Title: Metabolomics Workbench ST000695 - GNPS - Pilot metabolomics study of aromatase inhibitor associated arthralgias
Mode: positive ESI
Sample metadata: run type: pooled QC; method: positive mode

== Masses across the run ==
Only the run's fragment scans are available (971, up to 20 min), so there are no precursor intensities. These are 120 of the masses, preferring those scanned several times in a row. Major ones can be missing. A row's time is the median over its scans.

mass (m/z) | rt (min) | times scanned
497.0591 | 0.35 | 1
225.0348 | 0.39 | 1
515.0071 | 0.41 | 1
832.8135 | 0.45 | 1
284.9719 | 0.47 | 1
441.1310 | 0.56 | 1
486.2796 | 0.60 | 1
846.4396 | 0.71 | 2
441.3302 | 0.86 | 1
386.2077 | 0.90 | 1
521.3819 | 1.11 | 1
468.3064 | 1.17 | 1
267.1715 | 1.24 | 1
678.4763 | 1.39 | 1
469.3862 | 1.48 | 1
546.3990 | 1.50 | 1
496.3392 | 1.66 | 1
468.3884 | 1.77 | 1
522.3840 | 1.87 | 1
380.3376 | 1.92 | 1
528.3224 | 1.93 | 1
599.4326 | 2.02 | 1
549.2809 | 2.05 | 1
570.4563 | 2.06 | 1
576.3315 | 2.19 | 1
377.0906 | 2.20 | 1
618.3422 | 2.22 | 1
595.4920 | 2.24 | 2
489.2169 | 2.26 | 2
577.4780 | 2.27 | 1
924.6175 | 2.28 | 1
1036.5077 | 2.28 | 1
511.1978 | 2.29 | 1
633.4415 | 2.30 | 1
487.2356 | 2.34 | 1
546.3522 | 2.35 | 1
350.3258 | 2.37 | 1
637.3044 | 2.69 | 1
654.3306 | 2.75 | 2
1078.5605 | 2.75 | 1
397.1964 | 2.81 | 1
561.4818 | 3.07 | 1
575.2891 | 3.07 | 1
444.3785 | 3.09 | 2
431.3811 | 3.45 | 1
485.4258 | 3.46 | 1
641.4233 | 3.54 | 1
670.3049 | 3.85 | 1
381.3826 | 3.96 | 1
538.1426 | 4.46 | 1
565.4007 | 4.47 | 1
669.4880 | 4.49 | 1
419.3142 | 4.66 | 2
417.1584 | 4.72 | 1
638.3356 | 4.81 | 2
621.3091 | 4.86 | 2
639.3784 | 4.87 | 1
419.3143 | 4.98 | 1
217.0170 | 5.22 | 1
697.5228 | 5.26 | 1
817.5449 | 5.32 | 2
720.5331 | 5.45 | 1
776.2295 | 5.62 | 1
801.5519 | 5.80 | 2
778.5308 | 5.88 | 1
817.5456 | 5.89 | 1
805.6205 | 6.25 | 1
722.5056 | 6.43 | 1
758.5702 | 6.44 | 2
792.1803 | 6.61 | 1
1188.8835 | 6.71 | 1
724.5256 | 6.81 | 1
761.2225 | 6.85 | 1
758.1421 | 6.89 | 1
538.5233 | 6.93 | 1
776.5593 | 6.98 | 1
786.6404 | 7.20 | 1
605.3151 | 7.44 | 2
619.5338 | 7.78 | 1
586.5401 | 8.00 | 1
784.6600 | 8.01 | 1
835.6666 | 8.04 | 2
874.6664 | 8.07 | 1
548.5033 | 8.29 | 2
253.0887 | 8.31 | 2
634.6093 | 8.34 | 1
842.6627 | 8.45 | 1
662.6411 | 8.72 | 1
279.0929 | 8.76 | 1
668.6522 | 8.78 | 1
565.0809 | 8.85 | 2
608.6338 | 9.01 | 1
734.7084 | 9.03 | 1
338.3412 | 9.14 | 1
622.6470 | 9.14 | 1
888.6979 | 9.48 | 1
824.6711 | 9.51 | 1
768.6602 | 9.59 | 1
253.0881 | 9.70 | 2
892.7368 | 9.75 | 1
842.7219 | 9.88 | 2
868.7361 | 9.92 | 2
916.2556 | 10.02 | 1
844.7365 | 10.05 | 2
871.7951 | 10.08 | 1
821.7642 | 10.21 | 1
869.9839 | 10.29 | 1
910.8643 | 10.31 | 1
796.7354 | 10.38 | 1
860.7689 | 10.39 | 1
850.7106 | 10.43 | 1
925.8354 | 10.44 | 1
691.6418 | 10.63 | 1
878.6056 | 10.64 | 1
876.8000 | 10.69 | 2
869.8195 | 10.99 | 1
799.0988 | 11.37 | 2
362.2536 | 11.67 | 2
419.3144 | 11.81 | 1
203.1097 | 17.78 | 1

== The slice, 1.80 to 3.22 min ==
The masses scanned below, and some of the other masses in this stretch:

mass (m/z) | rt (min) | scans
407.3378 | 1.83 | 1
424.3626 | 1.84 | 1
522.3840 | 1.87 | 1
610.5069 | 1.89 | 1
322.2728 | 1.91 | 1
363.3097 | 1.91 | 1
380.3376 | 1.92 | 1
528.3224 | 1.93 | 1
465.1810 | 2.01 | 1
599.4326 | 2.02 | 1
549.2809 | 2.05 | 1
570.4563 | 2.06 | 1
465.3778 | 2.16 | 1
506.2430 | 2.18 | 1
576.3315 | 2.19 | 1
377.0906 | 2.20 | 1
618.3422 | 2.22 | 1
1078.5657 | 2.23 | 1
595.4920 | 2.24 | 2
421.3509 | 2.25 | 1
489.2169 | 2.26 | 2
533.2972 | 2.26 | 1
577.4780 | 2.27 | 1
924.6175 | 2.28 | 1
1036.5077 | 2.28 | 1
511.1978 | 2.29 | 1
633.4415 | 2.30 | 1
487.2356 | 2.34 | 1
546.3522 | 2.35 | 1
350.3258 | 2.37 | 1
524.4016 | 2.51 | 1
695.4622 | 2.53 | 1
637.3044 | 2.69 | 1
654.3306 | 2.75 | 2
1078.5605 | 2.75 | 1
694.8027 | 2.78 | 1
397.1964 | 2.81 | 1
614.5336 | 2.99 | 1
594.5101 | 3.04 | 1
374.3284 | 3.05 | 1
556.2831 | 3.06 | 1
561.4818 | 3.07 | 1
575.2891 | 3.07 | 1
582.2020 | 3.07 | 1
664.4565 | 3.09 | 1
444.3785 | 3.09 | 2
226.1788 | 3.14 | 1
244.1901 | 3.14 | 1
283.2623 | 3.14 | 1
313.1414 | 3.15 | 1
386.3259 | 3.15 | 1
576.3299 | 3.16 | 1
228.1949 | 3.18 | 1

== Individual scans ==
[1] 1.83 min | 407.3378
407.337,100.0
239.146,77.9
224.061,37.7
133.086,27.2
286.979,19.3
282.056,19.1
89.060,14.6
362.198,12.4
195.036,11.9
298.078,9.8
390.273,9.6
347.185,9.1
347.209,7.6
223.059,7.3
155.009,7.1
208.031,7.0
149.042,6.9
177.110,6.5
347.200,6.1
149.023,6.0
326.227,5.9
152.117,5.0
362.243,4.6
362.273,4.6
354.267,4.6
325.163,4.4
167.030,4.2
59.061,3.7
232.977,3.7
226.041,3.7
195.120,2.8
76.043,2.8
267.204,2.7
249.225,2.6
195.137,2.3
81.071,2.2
Composition C22H47O6+; not identified further. A better scan would help confirm this.

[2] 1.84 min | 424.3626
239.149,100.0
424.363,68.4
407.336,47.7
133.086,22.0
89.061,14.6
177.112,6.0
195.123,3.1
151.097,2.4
Likely Laureth-5, CCCCCCCCCCCCOCCOCCOCCOCCOCCO or a close isomer (C22H46O6, [M+NH4]+). (p = 0.78).
Assigned peaks:
  239.149 = C10H23O6+
  407.336 = C22H47O6+
  424.363 = C22H50NO6+ (precursor)

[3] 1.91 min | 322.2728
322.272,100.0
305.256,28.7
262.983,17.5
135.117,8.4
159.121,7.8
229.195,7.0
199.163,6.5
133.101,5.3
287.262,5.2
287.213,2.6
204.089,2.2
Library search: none. No formula scored well. By mass alone: 135.117 C10H15+, 133.101 C10H13+.

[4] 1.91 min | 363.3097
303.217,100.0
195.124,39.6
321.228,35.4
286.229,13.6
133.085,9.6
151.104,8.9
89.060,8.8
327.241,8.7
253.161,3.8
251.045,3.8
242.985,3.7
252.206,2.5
Tentative composition C20H43O5+. A better scan would help confirm this.

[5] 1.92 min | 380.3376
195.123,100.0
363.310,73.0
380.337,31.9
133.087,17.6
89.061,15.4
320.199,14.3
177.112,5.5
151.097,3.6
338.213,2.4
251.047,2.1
Likely 3,6,9,12-Tetraoxatetracosan-1-ol, CCCCCCCCCCCCOCCOCCOCCOCCO or a close isomer (C20H42O5, [M+NH4]+). (p = 0.79). Class: Organooxygen compounds.
Assigned peaks:
  195.123 = C8H19O5+
  363.310 = C20H43O5+
  380.337 = C20H46NO5+ (precursor)

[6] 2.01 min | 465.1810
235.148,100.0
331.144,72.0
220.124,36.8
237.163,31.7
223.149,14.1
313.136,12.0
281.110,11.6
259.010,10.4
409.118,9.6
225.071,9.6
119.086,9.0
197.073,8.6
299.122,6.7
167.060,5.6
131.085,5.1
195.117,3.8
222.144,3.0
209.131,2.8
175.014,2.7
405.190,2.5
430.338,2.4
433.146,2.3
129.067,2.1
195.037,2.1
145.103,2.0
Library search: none. No formula scored well. By mass alone: 131.085 C10H11+, 119.086 C9H11+.

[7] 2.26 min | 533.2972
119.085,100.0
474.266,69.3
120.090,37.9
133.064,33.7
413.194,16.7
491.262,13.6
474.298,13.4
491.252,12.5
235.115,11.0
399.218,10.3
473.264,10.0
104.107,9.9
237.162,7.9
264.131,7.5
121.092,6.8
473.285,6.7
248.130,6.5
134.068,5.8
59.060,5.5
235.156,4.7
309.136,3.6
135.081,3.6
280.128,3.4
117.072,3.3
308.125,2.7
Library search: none. No formula scored well. Precursor loses C3H6 to 491.252. By mass alone: 119.085 C9H11+, 104.107 C5H14NO+, 59.060 C2H7N2+.

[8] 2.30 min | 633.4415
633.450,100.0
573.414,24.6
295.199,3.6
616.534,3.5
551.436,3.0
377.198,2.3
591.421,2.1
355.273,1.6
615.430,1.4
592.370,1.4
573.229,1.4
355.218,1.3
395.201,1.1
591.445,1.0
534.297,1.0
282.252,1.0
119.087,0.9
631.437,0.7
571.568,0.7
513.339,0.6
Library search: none. No formula scored well.

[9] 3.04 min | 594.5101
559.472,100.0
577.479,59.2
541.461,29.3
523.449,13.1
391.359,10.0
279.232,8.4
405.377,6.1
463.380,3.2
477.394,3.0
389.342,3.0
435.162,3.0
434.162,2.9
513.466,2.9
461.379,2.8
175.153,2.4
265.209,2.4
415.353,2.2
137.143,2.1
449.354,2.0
C36H68NO5+; most likely C36H64O5 as [M+NH4]+. No structure assigned. (p = 0.86).
Assigned peaks:
  279.232 = C18H31O2+
  391.359 = C26H47O2+
  523.449 = C36H59O2+
  541.461 = C36H61O3+
  559.472 = C36H63O4+

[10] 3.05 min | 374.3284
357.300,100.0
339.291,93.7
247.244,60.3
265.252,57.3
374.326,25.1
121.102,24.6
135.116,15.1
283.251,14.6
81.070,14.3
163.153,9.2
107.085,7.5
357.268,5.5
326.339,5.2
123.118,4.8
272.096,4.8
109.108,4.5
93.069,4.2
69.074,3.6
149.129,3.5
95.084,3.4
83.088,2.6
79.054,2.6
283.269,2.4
Likely the lipid MG 18:1 (C21H40O4, [M+NH4]+). (p = 0.89).
Assigned peaks:
  81.070 = C6H9+
  93.069 = C7H9+
  121.102 = C9H13+
  123.118 = C9H15+
  265.252 = C18H33O+
  339.291 = C21H39O3+
  357.300 = C21H41O4+
  374.326 = C21H44NO4+ (precursor)

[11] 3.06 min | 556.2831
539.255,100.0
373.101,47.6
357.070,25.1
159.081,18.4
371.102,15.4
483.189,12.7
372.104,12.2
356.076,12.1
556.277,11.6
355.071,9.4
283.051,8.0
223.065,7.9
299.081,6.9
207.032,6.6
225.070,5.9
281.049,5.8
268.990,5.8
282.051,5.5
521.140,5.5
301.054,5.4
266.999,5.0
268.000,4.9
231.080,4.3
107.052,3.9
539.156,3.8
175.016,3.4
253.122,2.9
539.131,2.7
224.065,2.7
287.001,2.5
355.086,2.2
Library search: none. Candidate ion formulas, none certain: C30H42N3O5S+ 0.19.

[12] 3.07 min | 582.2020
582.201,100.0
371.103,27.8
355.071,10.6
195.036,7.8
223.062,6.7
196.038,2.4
Likely siloxane background ion. (p = 0.95)

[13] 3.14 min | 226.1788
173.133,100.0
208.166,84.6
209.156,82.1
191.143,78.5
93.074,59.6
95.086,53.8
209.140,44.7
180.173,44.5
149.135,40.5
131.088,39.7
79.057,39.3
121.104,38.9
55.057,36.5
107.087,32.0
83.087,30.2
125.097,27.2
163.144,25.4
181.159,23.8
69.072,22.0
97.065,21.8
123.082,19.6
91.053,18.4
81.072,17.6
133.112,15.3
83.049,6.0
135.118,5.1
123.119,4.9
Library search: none. No formula scored well. Precursor loses H2O + NH3 to 191.143, CH3NO to 181.159, CH2O2 to 180.173. By mass alone: 97.065 C6H9O+.

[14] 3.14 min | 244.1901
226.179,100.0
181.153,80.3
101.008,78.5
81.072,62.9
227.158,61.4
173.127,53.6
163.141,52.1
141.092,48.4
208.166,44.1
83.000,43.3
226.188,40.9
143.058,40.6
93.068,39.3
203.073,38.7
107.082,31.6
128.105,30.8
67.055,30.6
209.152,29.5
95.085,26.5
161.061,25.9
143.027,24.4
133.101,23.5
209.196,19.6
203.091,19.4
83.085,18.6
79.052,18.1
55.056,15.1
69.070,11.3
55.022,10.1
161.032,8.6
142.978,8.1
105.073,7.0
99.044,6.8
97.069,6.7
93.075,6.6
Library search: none. No formula scored well. Precursor loses H2O to 226.179. By mass alone: 141.092 C8H13O2+, 95.085 C7H11+, 83.085 C6H11+, 69.070 C5H9+, 67.055 C5H7+.

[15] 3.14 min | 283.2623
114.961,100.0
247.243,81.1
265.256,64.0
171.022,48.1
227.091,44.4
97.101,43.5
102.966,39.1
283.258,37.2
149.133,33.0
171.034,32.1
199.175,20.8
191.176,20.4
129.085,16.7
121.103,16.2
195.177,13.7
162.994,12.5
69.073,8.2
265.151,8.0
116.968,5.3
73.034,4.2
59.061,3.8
Composition C18H35O2+; not identified further. May be an in-source fragment.

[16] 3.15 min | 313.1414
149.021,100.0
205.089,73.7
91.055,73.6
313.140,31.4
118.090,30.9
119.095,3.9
Composition C19H21O4+; not identified further.

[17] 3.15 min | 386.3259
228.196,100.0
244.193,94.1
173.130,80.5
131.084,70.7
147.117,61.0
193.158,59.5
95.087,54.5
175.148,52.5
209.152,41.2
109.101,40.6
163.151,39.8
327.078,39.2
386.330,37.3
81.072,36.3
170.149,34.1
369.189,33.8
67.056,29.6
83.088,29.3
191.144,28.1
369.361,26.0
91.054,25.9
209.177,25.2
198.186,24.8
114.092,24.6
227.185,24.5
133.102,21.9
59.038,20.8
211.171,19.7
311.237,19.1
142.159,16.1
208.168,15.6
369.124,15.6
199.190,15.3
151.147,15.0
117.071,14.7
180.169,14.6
Tentative composition C22H44NO4+. A better scan would help confirm this.

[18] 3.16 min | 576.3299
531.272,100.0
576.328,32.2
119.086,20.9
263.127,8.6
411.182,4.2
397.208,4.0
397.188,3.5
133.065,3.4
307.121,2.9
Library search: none. No formula scored well. Precursor loses C2H7N to 531.272. By mass alone: 119.086 C9H11+.

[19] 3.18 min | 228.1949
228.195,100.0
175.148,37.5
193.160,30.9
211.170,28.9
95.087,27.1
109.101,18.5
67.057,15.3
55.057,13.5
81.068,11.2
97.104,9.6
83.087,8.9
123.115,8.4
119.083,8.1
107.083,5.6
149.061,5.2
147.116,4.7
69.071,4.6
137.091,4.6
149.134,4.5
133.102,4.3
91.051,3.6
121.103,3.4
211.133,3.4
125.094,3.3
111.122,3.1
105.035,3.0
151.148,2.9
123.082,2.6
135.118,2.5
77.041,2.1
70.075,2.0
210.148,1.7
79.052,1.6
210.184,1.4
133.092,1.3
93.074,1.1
Composition C13H26NO2+; not identified further. A better scan would help confirm this.

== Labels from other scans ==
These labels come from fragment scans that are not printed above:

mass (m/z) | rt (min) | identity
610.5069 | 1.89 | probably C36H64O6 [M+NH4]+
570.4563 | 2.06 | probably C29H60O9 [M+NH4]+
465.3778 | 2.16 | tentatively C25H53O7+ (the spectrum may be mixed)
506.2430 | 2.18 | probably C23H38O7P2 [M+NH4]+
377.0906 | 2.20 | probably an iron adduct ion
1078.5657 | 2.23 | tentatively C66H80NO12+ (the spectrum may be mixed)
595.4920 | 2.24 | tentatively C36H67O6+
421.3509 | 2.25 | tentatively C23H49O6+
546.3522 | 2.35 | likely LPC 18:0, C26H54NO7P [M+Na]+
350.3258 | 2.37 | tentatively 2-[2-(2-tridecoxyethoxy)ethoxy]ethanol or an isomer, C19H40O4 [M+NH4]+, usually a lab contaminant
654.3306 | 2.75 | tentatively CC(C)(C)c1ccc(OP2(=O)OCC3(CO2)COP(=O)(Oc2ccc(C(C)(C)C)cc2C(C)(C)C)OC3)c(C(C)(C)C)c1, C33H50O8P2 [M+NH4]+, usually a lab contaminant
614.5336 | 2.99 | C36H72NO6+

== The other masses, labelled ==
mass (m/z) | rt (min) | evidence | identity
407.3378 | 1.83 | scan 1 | probably C22H47O6+
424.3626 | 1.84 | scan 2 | likely Laureth-5 or an isomer, C22H46O6 [M+NH4]+, usually a lab contaminant
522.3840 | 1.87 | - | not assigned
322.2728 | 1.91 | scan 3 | not assigned
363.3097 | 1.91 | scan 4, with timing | probably [M+H]+ of the molecule that gives 380.3376 (likely 3,6,9,12-Tetraoxatetracosan-1-ol or an isomer), usually a lab contaminant
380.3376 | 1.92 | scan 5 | likely 3,6,9,12-Tetraoxatetracosan-1-ol or an isomer, C20H42O5 [M+NH4]+, usually a lab contaminant
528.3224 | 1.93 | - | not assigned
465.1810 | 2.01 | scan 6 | not assigned
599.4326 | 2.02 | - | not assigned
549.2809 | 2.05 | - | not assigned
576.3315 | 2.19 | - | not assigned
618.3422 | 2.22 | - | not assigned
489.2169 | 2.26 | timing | probably [M+H]+ of the molecule that gives 506.2430 (C23H38O7P2)
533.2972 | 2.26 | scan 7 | not assigned
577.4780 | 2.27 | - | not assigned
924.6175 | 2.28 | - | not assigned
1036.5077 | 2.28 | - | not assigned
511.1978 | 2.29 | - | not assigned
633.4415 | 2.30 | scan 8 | not assigned
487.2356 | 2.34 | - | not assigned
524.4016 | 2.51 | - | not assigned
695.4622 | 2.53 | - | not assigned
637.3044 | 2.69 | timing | probably [M+H]+ of the molecule that gives 654.3306 (C33H50O8P2), usually a lab contaminant
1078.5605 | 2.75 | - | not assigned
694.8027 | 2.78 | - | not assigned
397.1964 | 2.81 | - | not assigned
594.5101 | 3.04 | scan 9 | probably C36H64O5 [M+NH4]+
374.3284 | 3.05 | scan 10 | likely MG 18:1, C21H40O4 [M+NH4]+
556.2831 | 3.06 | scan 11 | not assigned
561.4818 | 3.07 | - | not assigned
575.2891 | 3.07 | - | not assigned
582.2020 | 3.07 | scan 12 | probably a siloxane background ion
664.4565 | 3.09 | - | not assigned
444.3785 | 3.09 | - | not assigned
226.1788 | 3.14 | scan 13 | not assigned
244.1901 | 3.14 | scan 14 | not assigned
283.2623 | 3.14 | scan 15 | probably C18H35O2+
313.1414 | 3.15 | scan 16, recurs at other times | probably C19H21O4+ (perhaps background, or a peak's tail)
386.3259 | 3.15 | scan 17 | tentatively C22H44NO4+
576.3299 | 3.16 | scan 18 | not assigned
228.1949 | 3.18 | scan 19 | probably C13H26NO2+

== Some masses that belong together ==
- At 1.92 min, 2 masses probably come from one molecule, likely 3,6,9,12-Tetraoxatetracosan-1-ol or an isomer (C20H42O5), usually a lab contaminant: 380.3376 [M+NH4]+ and 363.3097 [M+H]+.
- At 2.18 min, 2 masses probably come from one molecule, C23H38O7P2: 506.2430 [M+NH4]+ and 489.2169 [M+H]+.
- At 2.75 min, 2 masses probably come from one molecule, tentatively CC(C)(C)c1ccc(OP2(=O)OCC3(CO2)COP(=O)(Oc2ccc(C(C)(C)C)cc2C(C)(C)C)OC3)c(C(C)(C)C)c1 (C33H50O8P2), usually a lab contaminant: 654.3306 [M+NH4]+ and 637.3044 [M+H]+.